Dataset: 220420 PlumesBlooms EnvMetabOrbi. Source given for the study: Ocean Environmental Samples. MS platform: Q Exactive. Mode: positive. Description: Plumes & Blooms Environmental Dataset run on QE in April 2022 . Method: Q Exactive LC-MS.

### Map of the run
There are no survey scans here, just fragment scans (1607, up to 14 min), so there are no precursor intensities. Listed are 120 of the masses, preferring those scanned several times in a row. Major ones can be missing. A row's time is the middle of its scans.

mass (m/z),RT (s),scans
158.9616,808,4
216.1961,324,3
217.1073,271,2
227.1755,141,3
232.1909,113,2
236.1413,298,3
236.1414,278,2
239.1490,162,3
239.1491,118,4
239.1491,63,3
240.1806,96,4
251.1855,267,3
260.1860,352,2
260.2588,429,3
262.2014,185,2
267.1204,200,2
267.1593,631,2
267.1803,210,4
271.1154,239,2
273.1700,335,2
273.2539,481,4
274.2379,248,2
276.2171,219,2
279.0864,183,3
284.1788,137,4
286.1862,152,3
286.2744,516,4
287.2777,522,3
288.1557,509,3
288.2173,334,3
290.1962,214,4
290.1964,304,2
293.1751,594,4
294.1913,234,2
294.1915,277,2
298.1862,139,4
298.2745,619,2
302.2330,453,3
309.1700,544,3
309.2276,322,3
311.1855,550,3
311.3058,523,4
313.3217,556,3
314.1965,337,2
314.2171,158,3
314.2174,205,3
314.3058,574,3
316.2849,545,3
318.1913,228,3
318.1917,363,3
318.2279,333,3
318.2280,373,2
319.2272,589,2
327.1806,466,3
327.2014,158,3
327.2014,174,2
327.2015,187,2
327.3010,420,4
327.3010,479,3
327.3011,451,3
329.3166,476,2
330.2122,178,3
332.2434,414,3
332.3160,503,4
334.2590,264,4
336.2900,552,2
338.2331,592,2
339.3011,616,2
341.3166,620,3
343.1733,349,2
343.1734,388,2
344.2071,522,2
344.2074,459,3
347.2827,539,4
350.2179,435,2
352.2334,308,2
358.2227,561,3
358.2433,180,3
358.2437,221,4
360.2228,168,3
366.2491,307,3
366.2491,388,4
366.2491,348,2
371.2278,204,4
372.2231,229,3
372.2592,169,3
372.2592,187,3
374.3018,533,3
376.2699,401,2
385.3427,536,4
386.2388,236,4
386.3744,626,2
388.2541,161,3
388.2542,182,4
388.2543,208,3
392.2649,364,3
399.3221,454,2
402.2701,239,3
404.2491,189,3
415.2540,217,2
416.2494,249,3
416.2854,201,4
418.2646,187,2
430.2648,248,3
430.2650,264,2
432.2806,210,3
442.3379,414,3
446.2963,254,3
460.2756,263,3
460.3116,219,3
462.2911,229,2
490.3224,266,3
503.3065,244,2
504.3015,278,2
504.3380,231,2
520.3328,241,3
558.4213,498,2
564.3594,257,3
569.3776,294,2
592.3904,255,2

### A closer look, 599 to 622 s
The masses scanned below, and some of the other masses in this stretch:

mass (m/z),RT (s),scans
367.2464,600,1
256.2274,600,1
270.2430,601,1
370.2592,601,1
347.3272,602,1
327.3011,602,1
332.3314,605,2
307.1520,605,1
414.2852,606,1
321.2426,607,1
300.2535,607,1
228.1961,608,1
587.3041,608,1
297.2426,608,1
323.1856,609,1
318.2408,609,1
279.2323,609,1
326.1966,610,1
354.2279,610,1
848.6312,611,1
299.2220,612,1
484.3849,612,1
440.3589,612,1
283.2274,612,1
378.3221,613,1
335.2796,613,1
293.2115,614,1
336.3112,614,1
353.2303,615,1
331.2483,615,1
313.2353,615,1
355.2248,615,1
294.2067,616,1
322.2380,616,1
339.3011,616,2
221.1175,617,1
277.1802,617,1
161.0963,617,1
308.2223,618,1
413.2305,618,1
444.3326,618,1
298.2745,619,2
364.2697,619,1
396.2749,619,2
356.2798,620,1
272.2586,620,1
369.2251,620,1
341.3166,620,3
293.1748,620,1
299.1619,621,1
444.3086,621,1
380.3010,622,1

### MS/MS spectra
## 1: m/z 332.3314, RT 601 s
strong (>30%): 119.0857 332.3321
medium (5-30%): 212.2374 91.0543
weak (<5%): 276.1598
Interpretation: Composition C23H42N+; not identified further.
Peaks:
- 91.0543 = C7H7+
- 119.0857 = C9H11+
- 212.2374 = C14H30N+ (loss of C9H12)
- 332.3321 = precursor

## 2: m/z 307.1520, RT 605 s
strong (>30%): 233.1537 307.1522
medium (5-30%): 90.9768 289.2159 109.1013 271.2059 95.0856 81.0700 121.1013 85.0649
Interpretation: Likely formula C15H24O5 ([M+Na]+, ion C15H24NaO5+).
Candidates for C15H24O5 [M+Na]+, with the chance of each:
- Dihydroartemisinin, CC1CCC2C(C)C(O)OC3OC4(C)CCC1C32OO4 (6%)
- CC1COC2OC3(C)CC(O)C4C(C)CCC1C24OO3 (5%)
- Miwanensin, CC1C2CC3(CC(=O)O2)C(C)CC(O)C3(O)C1(C)CO (4%)
- something else (85%)
Peaks:
- 81.0700 = C6H9+
- 85.0649 = C5H9O+
- 95.0856 = C7H11+
- 109.1013 = C8H13+ (loss of C7H11NaO5)
- 121.1013 = C9H13+ (loss of C6H11NaO5)
- 233.1537 = C15H21O2+
- 307.1522 = precursor

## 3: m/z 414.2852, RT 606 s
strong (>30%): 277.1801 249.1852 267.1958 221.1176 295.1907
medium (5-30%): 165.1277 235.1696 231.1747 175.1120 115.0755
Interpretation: Likely formula C22H36O6 ([M+NH4]+, ion C22H40NO6+).
Peaks:
- 115.0755 = C6H11O2+
- 165.1277 = C11H17O+
- 175.1120 = C12H15O+
- 221.1176 = C13H17O3+
- 235.1696 = C15H23O2+ (loss of C7H17NO4)
- 249.1852 = C16H25O2+ (loss of C6H15NO4)
- 267.1958 = C16H27O3+ (loss of C6H13NO3)
- 295.1907 = C17H27O4+ (loss of C5H13NO2)

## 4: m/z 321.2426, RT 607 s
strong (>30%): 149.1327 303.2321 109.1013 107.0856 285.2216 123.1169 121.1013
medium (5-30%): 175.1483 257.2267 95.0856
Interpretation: Composition C20H33O3+; not identified further. Likely class: Prenol lipids.
Peaks:
- 95.0856 = C7H11+
- 107.0856 = C8H11+
- 109.1013 = C8H13+
- 121.1013 = C9H13+
- 123.1169 = C9H15+ (loss of C11H18O3)
- 149.1327 = C11H17+ (loss of C9H16O3)
- 175.1483 = C13H19+ (loss of C7H14O3)
- 257.2267 = C19H29+ (loss of CH2O2 + H2O)
- 285.2216 = C20H29O+ (loss of 2 H2O)
- 303.2321 = C20H31O2+ (loss of H2O)

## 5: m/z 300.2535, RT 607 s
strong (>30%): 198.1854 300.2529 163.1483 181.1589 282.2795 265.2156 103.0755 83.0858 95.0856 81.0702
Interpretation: Composition C17H34NO3+; not identified further.
Peaks:
- 81.0702 = C6H9+
- 83.0858 = C6H11+
- 95.0856 = C7H11+
- 103.0755 = C5H11O2+ (loss of C12H23NO)
- 163.1483 = C12H19+
- 181.1589 = C12H21O+ (loss of C5H13NO2)
- 198.1854 = C12H24NO+ (loss of C5H10O2)
- 265.2156 = C17H29O2+ (loss of H2O + NH3)
- 300.2529 = precursor

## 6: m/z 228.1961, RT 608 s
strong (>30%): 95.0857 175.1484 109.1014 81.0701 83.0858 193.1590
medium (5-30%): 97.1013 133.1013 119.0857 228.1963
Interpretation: Composition C13H26NO2+; not identified further. Likely class: Fatty Acyls.
Peaks:
- 81.0701 = C6H9+ (loss of C7H17NO2)
- 83.0858 = C6H11+ (loss of C7H15NO2)
- 95.0857 = C7H11+ (loss of C6H15NO2)
- 97.1013 = C7H13+ (loss of C6H13NO2)
- 109.1014 = C8H13+ (loss of C5H13NO2)
- 119.0857 = C9H11+
- 133.1013 = C10H13+
- 175.1484 = C13H19+ (loss of 2 H2O + NH3)
- 193.1590 = C13H21O+ (loss of H2O + NH3)
- 228.1963 = precursor

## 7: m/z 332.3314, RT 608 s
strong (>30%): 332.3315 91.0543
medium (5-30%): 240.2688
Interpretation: [M]+ of C23H42N: Benzyl-dimethyl-tetradecylammonium, CCCCCCCCCCCCCC[N+](C)(C)Cc1ccccc1, or an isomer much like it. Likely class: Benzene and substituted derivatives.
Peaks:
- 91.0543 = C7H7+
- 240.2688 = C16H34N+ (loss of C7H8)
- 332.3315 = precursor

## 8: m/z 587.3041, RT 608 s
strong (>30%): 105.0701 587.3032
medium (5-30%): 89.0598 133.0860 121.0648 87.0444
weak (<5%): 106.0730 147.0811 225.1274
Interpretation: Likely formula C27H48O12 ([M+Na]+, ion C27H48NaO12+). This ion alone may not settle the call.
Peaks:
- 87.0444 = C4H7O2+
- 89.0598 = C4H9O2+
- 105.0701 = C8H9+
- 121.0648 = C8H9O+
- 133.0860 = C6H13O3+
- 147.0811 = C10H11O+
- 225.1274 = C16H17O+
- 587.3032 = precursor

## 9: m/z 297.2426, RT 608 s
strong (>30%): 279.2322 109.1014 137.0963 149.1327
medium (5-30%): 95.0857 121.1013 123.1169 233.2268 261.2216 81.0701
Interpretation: Likely formula C18H32O3 ([M+H]+, ion C18H33O3+).
Peaks:
- 81.0701 = C6H9+
- 95.0857 = C7H11+
- 109.1014 = C8H13+ (loss of C10H20O3)
- 121.1013 = C9H13+ (loss of C9H20O3)
- 123.1169 = C9H15+ (loss of C9H18O3)
- 137.0963 = C9H13O+ (loss of C9H20O2)
- 149.1327 = C11H17+ (loss of C7H16O3)
- 233.2268 = C17H29+ (loss of CH2O2 + H2O)
- 261.2216 = C18H29O+ (loss of 2 H2O)
- 279.2322 = C18H31O2+ (loss of H2O)

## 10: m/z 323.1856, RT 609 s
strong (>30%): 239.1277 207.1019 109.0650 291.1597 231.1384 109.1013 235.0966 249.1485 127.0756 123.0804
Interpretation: Likely formula C18H26O5 ([M+H]+, ion C18H27O5+).
Peaks:
- 109.0650 = C7H9O+
- 109.1013 = C8H13+
- 123.0804 = C8H11O+
- 127.0756 = C7H11O2+ (loss of C11H16O3)
- 207.1019 = C12H15O3+ (loss of C6H12O2)
- 231.1384 = C15H19O2+ (loss of C3H8O3)
- 235.0966 = C13H15O4+ (loss of C5H12O)
- 239.1277 = C13H19O4+ (loss of C5H8O)
- 249.1485 = C15H21O3+ (loss of C3H6O2)
- 291.1597 = C17H23O4+ (loss of CH4O)

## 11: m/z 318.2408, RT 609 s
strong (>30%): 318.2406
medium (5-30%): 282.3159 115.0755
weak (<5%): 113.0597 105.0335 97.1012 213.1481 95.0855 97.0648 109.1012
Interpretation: Composition C18H33NNaO2+; not identified further. This ion alone may not settle the call.

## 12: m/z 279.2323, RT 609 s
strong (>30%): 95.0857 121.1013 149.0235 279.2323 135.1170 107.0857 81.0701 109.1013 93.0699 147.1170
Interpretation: Comes out with scan 9, and together they fit one molecule, C18H32O3, as [M+H]+ there and [M+H-H2O]+ here. That would make the ion C18H31O2+.
Peaks:
- 81.0701 = C6H9+ (loss of C12H22O2)
- 93.0699 = C7H9+ (loss of C11H22O2)
- 95.0857 = C7H11+ (loss of C11H20O2)
- 107.0857 = C8H11+ (loss of C10H20O2)
- 109.1013 = C8H13+ (loss of C10H18O2)
- 121.1013 = C9H13+ (loss of C9H18O2)
- 135.1170 = C10H15+ (loss of C8H16O2)
- 147.1170 = C11H15+ (loss of C7H16O2)
- 279.2323 = precursor

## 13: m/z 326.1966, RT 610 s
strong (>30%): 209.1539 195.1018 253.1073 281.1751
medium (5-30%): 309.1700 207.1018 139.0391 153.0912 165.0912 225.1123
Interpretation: Likely formula C17H24O5 ([M+NH4]+, ion C17H28NO5+).
Peaks:
- 139.0391 = C7H7O3+ (loss of C10H21NO2)
- 153.0912 = C9H13O2+ (loss of C8H15NO3)
- 165.0912 = C10H13O2+ (loss of C7H15NO3)
- 195.1018 = C11H15O3+ (loss of C6H13NO2)
- 207.1018 = C12H15O3+ (loss of C5H13NO2)
- 209.1539 = C13H21O2+ (loss of C4H7NO3)
- 225.1123 = C12H17O4+ (loss of C5H11NO)
- 253.1073 = C13H17O5+ (loss of C4H11N)
- 281.1751 = C16H25O4+ (loss of CH3NO)
- 309.1700 = C17H25O5+ (loss of NH3)

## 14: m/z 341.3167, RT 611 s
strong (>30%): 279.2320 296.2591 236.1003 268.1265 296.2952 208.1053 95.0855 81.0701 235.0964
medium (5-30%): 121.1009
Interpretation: Likely formula C20H40N2O2 ([M+H]+, ion C20H41N2O2+).
Candidates for C20H40N2O2 [M+H]+, with the chance of each:
- CC(C)CCC(CC(=O)NCCCN(C)C)C1CCOC(C)(C)C1 (43%)
- something else (57%)
Peaks:
- 81.0701 = C6H9+
- 95.0855 = C7H11+
- 121.1009 = C9H13+
- 296.2591 = C18H34NO2+ (loss of C2H7N)
- 296.2952 = C19H38NO+ (loss of CH3NO)

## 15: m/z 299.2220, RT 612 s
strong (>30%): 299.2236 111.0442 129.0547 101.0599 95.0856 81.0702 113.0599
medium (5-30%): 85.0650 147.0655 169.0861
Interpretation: Likely formula C17H30O4 ([M+H]+, ion C17H31O4+). Likely class: Fatty Acyls.
Candidates for C17H30O4 [M+H]+, with the chance of each:
- C=CCOC(=O)CCCCC(=O)OCCCCCCCC (in silico) (11%)
- something else (89%)
Peaks:
- 81.0702 = C6H9+
- 85.0650 = C5H9O+
- 95.0856 = C7H11+
- 101.0599 = C5H9O2+ (loss of C12H22O2)
- 111.0442 = C6H7O2+ (loss of C11H24O2)
- 113.0599 = C6H9O2+ (loss of C11H22O2)
- 129.0547 = C6H9O3+ (loss of C11H22O)
- 147.0655 = C6H11O4+ (loss of C11H20)
- 169.0861 = C9H13O3+ (loss of C8H18O)
- 299.2236 = precursor

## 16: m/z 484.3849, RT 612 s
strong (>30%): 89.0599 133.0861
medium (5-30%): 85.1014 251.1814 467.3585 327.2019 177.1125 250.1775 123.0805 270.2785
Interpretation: Likely formula C24H50O8 ([M+NH4]+, ion C24H54NO8+).
Candidates for C24H50O8 [M+NH4]+, with the chance of each:
- CCCCCCCCCCOCCOCCOCCOCCOCCOCCOCCO (50%)
- something else (50%)
Peaks:
- 85.1014 = C6H13+
- 89.0599 = C4H9O2+
- 123.0805 = C8H11O+
- 133.0861 = C6H13O3+
- 177.1125 = C8H17O4+
- 327.2019 = C14H31O8+ (loss of C10H23N)
- 467.3585 = C24H51O8+ (loss of NH3)

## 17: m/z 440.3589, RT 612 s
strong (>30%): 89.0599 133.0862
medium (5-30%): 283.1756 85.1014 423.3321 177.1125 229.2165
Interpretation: Likely formula C22H46O7 ([M+NH4]+, ion C22H50NO7+).
Candidates for C22H46O7 [M+NH4]+, with the chance of each:
- CCCCCCCCCCOCCOCCOCCOCCOCCOCCO (45%)
- CC(C)CCCCCCCOCCOCCOCCOCCOCCOCCO (6%)
- something else (49%)
Peaks:
- 85.1014 = C6H13+
- 89.0599 = C4H9O2+
- 133.0862 = C6H13O3+
- 177.1125 = C8H17O4+
- 229.2165 = C14H29O2+
- 283.1756 = C12H27O7+ (loss of C10H23N)
- 423.3321 = C22H47O7+ (loss of NH3)

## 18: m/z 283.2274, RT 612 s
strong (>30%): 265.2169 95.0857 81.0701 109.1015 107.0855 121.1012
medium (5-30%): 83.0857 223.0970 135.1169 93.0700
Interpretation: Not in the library, but it fragments like FA 18:2;O offset by -14.0157 = -CH2. (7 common, 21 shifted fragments) Ion C17H31O3+, neutral C17H30O3. The scaffold is a hypothesis.
Peaks:
- 81.0701 = C6H9+
- 83.0857 = C6H11+
- 93.0700 = C7H9+ (loss of C10H22O3)
- 95.0857 = C7H11+ (loss of C10H20O3)
- 107.0855 = C8H11+ (loss of C9H20O3)
- 109.1015 = C8H13+ (loss of C9H18O3)
- 121.1012 = C9H13+ (loss of C8H18O3)
- 135.1169 = C10H15+ (loss of C7H16O3)
- 265.2169 = C17H29O2+ (loss of H2O)

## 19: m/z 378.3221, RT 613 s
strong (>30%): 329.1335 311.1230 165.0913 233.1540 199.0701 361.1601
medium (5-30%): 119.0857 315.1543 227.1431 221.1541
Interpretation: Best ion formula, uncertain: C20H44NO5+. This ion alone may not settle the call. Much of the strong signal is not assigned to this ion.

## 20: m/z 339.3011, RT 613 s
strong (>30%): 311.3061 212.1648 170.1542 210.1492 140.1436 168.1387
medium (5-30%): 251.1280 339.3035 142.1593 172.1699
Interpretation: Likely formula C20H38N2O2 ([M+H]+, ion C20H39N2O2+).
Peaks:
- 140.1436 = C9H18N+ (loss of C11H21NO2)
- 142.1593 = C9H20N+ (loss of C11H19NO2)
- 168.1387 = C10H18NO+ (loss of C10H21NO)
- 170.1542 = C10H20NO+ (loss of C10H19NO)
- 172.1699 = C10H22NO+ (loss of C10H17NO)
- 210.1492 = C12H20NO2+ (loss of C8H19N)
- 212.1648 = C12H22NO2+ (loss of C8H17N)
- 311.3061 = C19H39N2O+ (loss of CO)
- 339.3035 = precursor

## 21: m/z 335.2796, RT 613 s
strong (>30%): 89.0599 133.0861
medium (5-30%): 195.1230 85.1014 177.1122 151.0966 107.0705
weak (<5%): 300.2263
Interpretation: Likely formula C18H38O5 ([M+H]+, ion C18H39O5+). Likely class: Organooxygen compounds.
Peaks:
- 85.1014 = C6H13+
- 107.0705 = C4H11O3+
- 151.0966 = C6H15O4+ (loss of C12H24O)
- 195.1230 = C8H19O5+ (loss of C10H20)

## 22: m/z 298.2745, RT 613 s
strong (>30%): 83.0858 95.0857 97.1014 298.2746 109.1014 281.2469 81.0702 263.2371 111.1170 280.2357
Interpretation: Composition C18H36NO2+; not identified further. Likely class: Fatty Acyls.
Peaks:
- 81.0702 = C6H9+
- 83.0858 = C6H11+
- 95.0857 = C7H11+
- 97.1014 = C7H13+
- 109.1014 = C8H13+ (loss of C10H23NO2)
- 111.1170 = C8H15+ (loss of C10H21NO2)
- 263.2371 = C18H31O+ (loss of H2O + NH3)
- 281.2469 = C18H33O2+ (loss of NH3)
- 298.2746 = precursor

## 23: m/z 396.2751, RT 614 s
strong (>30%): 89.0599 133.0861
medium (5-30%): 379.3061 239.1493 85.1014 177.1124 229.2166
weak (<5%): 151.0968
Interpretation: Likely formula C22H34O5 ([M+NH4]+, ion C22H38NO5+).
Peaks:
- 85.1014 = C6H13+
- 151.0968 = C6H15O4+
- 229.2166 = C14H29O2+ (loss of C8H9NO3)

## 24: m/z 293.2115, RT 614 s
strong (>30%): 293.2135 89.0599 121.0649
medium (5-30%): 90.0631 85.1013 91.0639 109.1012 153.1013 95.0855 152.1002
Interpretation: Fragments with one fitting formula: 121.0649 C8H9O+, 109.1012 C8H13+, 95.0855 C7H11+, 89.0599 C4H9O2+, 85.1013 C6H13+. Commonly read as 89.0599 (polyethylene glycol unit), though other structures fit.

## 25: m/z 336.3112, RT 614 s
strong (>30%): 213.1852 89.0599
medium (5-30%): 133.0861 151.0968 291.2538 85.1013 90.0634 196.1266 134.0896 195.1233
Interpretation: Composition C18H42NO4+; not identified further. Likely class: Organooxygen compounds.
Peaks:
- 85.1013 = C6H13+
- 151.0968 = C6H15O4+ (loss of C12H27N)
- 291.2538 = C16H35O4+ (loss of C2H7N)

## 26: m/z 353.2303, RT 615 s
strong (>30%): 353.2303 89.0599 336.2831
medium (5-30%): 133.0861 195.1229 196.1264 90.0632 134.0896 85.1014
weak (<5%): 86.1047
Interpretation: Likely formula C18H34O5 ([M+Na]+, ion C18H34NaO5+). This ion alone may not settle the call.
Peaks:
- 85.1014 = C6H13+
- 195.1229 = C8H19O5+ (loss of C10H15Na)
- 353.2303 = precursor

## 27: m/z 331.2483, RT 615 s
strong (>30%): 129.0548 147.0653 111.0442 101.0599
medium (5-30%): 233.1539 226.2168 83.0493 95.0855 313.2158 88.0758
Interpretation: Elutes with scan 26, and the two masses fit one molecule, C18H34O5, as [M+Na]+ there and [M+H]+ here. [M+H]+ of C18H34O5; a weak lead is 1-O-decyl 6-O-(2-hydroxyethyl) hexanedioate, CCCCCCCCCCOC(=O)CCCCC(=O)OCCO or something close to it.
Peaks:
- 83.0493 = C5H7O+
- 95.0855 = C7H11+
- 101.0599 = C5H9O2+
- 111.0442 = C6H7O2+
- 129.0548 = C6H9O3+
- 147.0653 = C6H11O4+ (loss of C12H24O)
- 233.1539 = C15H21O2+

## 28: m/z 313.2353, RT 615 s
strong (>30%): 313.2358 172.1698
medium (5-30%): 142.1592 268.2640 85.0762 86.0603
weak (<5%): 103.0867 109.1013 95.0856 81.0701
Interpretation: Fragments with one fitting formula: 142.1592 C9H20N+, 109.1013 C8H13+, 103.0867 C4H11N2O+, 95.0856 C7H11+, 86.0603 C4H8NO+, 85.0762 C4H9N2+, 81.0701 C6H9+.

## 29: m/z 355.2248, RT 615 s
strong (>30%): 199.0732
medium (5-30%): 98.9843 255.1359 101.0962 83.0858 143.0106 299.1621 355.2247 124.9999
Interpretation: Likely formula C16H35O6P ([M+H]+, ion C16H36O6P+). Likely class: Organic phosphoric acids and derivatives.
Candidates for C16H35O6P [M+H]+, with the chance of each:
- CCCCOCCOP(=O)(OCCCC)OCCOCCCC (in silico) (22%)
- something else (78%)
Peaks:
- 83.0858 = C6H11+
- 98.9843 = H4O4P+
- 101.0962 = C6H13O+
- 124.9999 = C2H6O4P+
- 143.0106 = C2H8O5P+
- 199.0732 = C6H16O5P+ (loss of C10H20O)
- 255.1359 = C10H24O5P+ (loss of C6H12O)
- 299.1621 = C12H28O6P+ (loss of C4H8)
- 355.2247 = precursor

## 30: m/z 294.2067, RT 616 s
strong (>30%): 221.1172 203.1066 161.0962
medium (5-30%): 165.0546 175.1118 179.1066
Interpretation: Composition C17H28NO3+; not identified further. Likely class: Benzene and substituted derivatives.
Peaks:
- 161.0962 = C11H13O+ (loss of C6H15NO2)
- 165.0546 = C9H9O3+ (loss of C8H19N)
- 175.1118 = C12H15O+ (loss of C5H13NO2)
- 179.1066 = C11H15O2+ (loss of C6H13NO)
- 221.1172 = C13H17O3+ (loss of C4H11N)

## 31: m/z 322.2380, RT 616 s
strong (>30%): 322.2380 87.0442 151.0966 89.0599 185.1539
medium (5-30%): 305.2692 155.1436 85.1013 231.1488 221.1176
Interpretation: Likely formula C19H28O3 ([M+NH4]+, ion C19H32NO3+).
Peaks:
- 85.1013 = C6H13+
- 87.0442 = C4H7O2+
- 155.1436 = C10H19O+ (loss of C9H13NO2)
- 185.1539 = C11H21O2+ (loss of C8H11NO)
- 221.1176 = C13H17O3+ (loss of C6H15N)
- 322.2380 = precursor

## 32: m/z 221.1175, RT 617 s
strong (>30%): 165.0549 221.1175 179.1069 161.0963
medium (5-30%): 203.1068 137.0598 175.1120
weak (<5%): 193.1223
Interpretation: Composition C13H17O3+; not identified further.
Peaks:
- 137.0598 = C8H9O2+ (loss of C5H8O)
- 161.0963 = C11H13O+ (loss of C2H4O2)
- 165.0549 = C9H9O3+ (loss of C4H8)
- 175.1120 = C12H15O+ (loss of CH2O2)
- 179.1069 = C11H15O2+ (loss of C2H2O)
- 193.1223 = C12H17O2+ (loss of CO)
- 203.1068 = C13H15O2+ (loss of H2O)
- 221.1175 = precursor

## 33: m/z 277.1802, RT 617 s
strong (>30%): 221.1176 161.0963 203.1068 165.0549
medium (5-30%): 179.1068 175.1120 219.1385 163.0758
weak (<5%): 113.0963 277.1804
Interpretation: Composition C17H25O3+; not identified further.
Candidates for C17H24O3 [M+H]+, with the chance of each:
- CC(C)(C)C1=CC(=CC(=O)CO)C=C(C(C)(C)C)C1=O (10%)
- something else (90%)
Peaks:
- 113.0963 = C7H13O+ (loss of C10H12O2)
- 161.0963 = C11H13O+ (loss of C6H12O2)
- 163.0758 = C10H11O2+ (loss of C7H14O)
- 165.0549 = C9H9O3+ (loss of C8H16)
- 175.1120 = C12H15O+ (loss of C5H10O2)
- 179.1068 = C11H15O2+ (loss of C6H10O)
- 203.1068 = C13H15O2+ (loss of C4H10O)
- 219.1385 = C14H19O2+ (loss of C3H6O)
- 221.1176 = C13H17O3+ (loss of C4H8)
- 277.1804 = precursor

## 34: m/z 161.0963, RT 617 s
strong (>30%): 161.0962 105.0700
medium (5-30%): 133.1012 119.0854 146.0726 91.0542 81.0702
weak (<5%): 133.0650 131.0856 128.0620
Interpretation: Composition C11H13O+; not identified further.
Peaks:
- 81.0702 = C6H9+ (loss of C5H4O)
- 91.0542 = C7H7+ (loss of C4H6O)
- 105.0700 = C8H9+ (loss of C3H4O)
- 119.0854 = C9H11+ (loss of C2H2O)
- 131.0856 = C10H11+ (loss of CH2O)
- 133.0650 = C9H9O+ (loss of C2H4)
- 133.1012 = C10H13+ (loss of CO)
- 146.0726 = C10H10O+•
- 161.0962 = precursor

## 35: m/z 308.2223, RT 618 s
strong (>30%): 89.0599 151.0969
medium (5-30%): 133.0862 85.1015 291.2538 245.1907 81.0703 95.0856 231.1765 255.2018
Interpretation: Best ion formula, uncertain: C18H30NO3+. A better scan would help confirm this.
Peaks:
- 81.0703 = C6H9+
- 85.1015 = C6H13+
- 95.0856 = C7H11+
- 245.1907 = C17H25O+ (loss of CH5NO2)

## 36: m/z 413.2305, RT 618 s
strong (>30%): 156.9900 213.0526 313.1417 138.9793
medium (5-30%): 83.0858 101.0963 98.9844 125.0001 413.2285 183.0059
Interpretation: Likely formula C18H37O8P ([M+H]+, ion C18H38O8P+).
Candidates for C18H37O8P [M+H]+, with the chance of each:
- CCCCOCCOP(=O)(OCCOCCCC)OCC(=O)OCCCC (in silico) (17%)
- something else (83%)
Peaks:
- 83.0858 = C6H11+
- 98.9844 = H4O4P+
- 101.0963 = C6H13O+
- 125.0001 = C2H6O4P+
- 138.9793 = C2H4O5P+
- 156.9900 = C2H6O6P+
- 183.0059 = C4H8O6P+
- 213.0526 = C6H14O6P+
- 313.1417 = C12H26O7P+ (loss of C6H12O)
- 413.2285 = precursor

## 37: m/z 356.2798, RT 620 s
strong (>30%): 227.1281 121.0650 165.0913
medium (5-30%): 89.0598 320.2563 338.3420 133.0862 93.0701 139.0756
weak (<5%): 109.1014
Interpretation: Likely formula C20H34O4 ([M+NH4]+, ion C20H38NO4+).
Candidates for C20H34O4 [M+NH4]+, with the chance of each:
- CC(C)(C)CC(C)(C)c1ccc(OCCOCCOCCO)cc1 (49%)
- something else (51%)
Peaks:
- 93.0701 = C7H9+
- 109.1014 = C8H13+
- 121.0650 = C8H9O+
- 139.0756 = C8H11O2+
- 165.0913 = C10H13O2+
- 227.1281 = C12H19O4+ (loss of C8H19N)

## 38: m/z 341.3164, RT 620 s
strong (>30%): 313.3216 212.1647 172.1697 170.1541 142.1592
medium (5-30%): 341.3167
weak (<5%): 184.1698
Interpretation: Composition C20H41N2O2+; not identified further.
Peaks:
- 142.1592 = C9H20N+ (loss of C11H21NO2)
- 170.1541 = C10H20NO+ (loss of C10H21NO)
- 172.1697 = C10H22NO+ (loss of C10H19NO)
- 184.1698 = C11H22NO+ (loss of C9H19NO)
- 212.1647 = C12H22NO2+ (loss of C8H19N)
- 313.3216 = C19H41N2O+ (loss of CO)
- 341.3167 = precursor

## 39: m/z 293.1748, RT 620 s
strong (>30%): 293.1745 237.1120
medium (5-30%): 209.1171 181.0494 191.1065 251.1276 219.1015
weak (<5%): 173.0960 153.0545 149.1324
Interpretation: Likely formula C17H24O4 ([M+H]+, ion C17H25O4+).
Peaks:
- 149.1324 = C11H17+ (loss of C6H8O4)
- 153.0545 = C8H9O3+ (loss of C9H16O)
- 173.0960 = C12H13O+ (loss of C5H12O3)
- 181.0494 = C9H9O4+ (loss of C8H16)
- 191.1065 = C12H15O2+ (loss of C5H10O2)
- 209.1171 = C12H17O3+ (loss of C5H8O)
- 219.1015 = C13H15O3+ (loss of C4H10O)
- 237.1120 = C13H17O4+ (loss of C4H8)
- 251.1276 = C14H19O4+ (loss of C3H6)
- 293.1745 = precursor

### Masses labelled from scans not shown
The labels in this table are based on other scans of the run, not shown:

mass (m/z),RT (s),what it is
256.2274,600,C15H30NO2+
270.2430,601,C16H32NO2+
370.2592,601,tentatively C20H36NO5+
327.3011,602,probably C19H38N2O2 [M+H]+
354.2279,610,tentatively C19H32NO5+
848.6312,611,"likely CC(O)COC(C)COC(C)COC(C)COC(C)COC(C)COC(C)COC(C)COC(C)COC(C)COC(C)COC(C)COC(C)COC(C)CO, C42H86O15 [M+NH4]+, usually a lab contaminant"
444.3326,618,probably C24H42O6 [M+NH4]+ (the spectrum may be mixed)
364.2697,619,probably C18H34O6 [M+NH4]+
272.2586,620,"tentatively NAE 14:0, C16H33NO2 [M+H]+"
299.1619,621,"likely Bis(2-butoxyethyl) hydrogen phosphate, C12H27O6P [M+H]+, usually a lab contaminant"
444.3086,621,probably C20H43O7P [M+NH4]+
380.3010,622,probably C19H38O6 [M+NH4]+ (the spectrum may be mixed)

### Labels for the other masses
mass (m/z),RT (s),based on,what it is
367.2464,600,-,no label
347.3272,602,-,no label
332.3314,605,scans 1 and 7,"Benzyl-dimethyl-tetradecylammonium or an isomer, C23H42N [M]+, usually a lab contaminant"
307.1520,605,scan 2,probably C15H24O5 [M+Na]+
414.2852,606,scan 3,probably C22H36O6 [M+NH4]+
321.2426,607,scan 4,C20H33O3+
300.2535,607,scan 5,C17H34NO3+
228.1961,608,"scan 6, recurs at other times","C13H26NO2+ (perhaps background, or a peak's tail)"
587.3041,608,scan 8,probably C27H48O12 [M+Na]+
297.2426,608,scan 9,probably C18H32O3 [M+H]+
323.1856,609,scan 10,probably C18H26O5 [M+H]+
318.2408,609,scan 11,probably C18H33NNaO2+
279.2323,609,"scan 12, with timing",probably [M+H-H2O]+ of the molecule that gives 297.2426 (C18H32O3)
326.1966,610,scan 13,probably C17H24O5 [M+NH4]+
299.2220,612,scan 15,probably C17H30O4 [M+H]+
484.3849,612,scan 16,probably C24H50O8 [M+NH4]+
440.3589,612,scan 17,probably C22H46O7 [M+NH4]+
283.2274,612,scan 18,C17H31O3+
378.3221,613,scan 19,tentatively C20H44NO5+ (the spectrum may be mixed)
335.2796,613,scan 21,probably C18H38O5 [M+H]+
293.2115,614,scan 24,no label
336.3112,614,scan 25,C18H42NO4+
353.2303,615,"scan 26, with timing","probably [M+Na]+ of the molecule that gives 331.2483 (tentatively 1-O-decyl 6-O-(2-hydroxyethyl) hexanedioate or an isomer), usually a lab contaminant"
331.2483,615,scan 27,"tentatively 1-O-decyl 6-O-(2-hydroxyethyl) hexanedioate or an isomer, C18H34O5 [M+H]+, usually a lab contaminant"
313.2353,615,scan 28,no label
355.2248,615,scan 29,probably C16H35O6P [M+H]+
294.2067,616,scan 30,C17H28NO3+
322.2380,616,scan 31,probably C19H28O3 [M+NH4]+
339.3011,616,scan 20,probably C20H38N2O2 [M+H]+
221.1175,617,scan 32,C13H17O3+
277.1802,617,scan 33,C17H25O3+
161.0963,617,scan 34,C11H13O+
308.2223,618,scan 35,tentatively C18H30NO3+
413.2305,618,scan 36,probably C18H37O8P [M+H]+
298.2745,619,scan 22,C18H36NO2+
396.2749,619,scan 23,probably C22H34O5 [M+NH4]+
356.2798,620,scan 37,probably C20H34O4 [M+NH4]+
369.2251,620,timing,probably [M+Na]+ of the molecule that gives 364.2697 (C18H34O6)
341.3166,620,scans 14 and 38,probably C20H40N2O2 [M+H]+
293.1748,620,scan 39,probably C17H24O4 [M+H]+

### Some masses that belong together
- At 608 s, 2 masses probably come from one molecule, C18H32O3: 297.2426 [M+H]+ and 279.2323 [M+H-H2O]+.
- At 615 s, 2 masses probably come from one molecule, tentatively 1-O-decyl 6-O-(2-hydroxyethyl) hexanedioate or an isomer (C18H34O5), usually a lab contaminant: 331.2483 [M+H]+ and 353.2303 [M+Na]+.
- At 619 s, 2 masses probably come from one molecule, C18H34O6: 364.2697 [M+NH4]+ and 369.2251 [M+Na]+.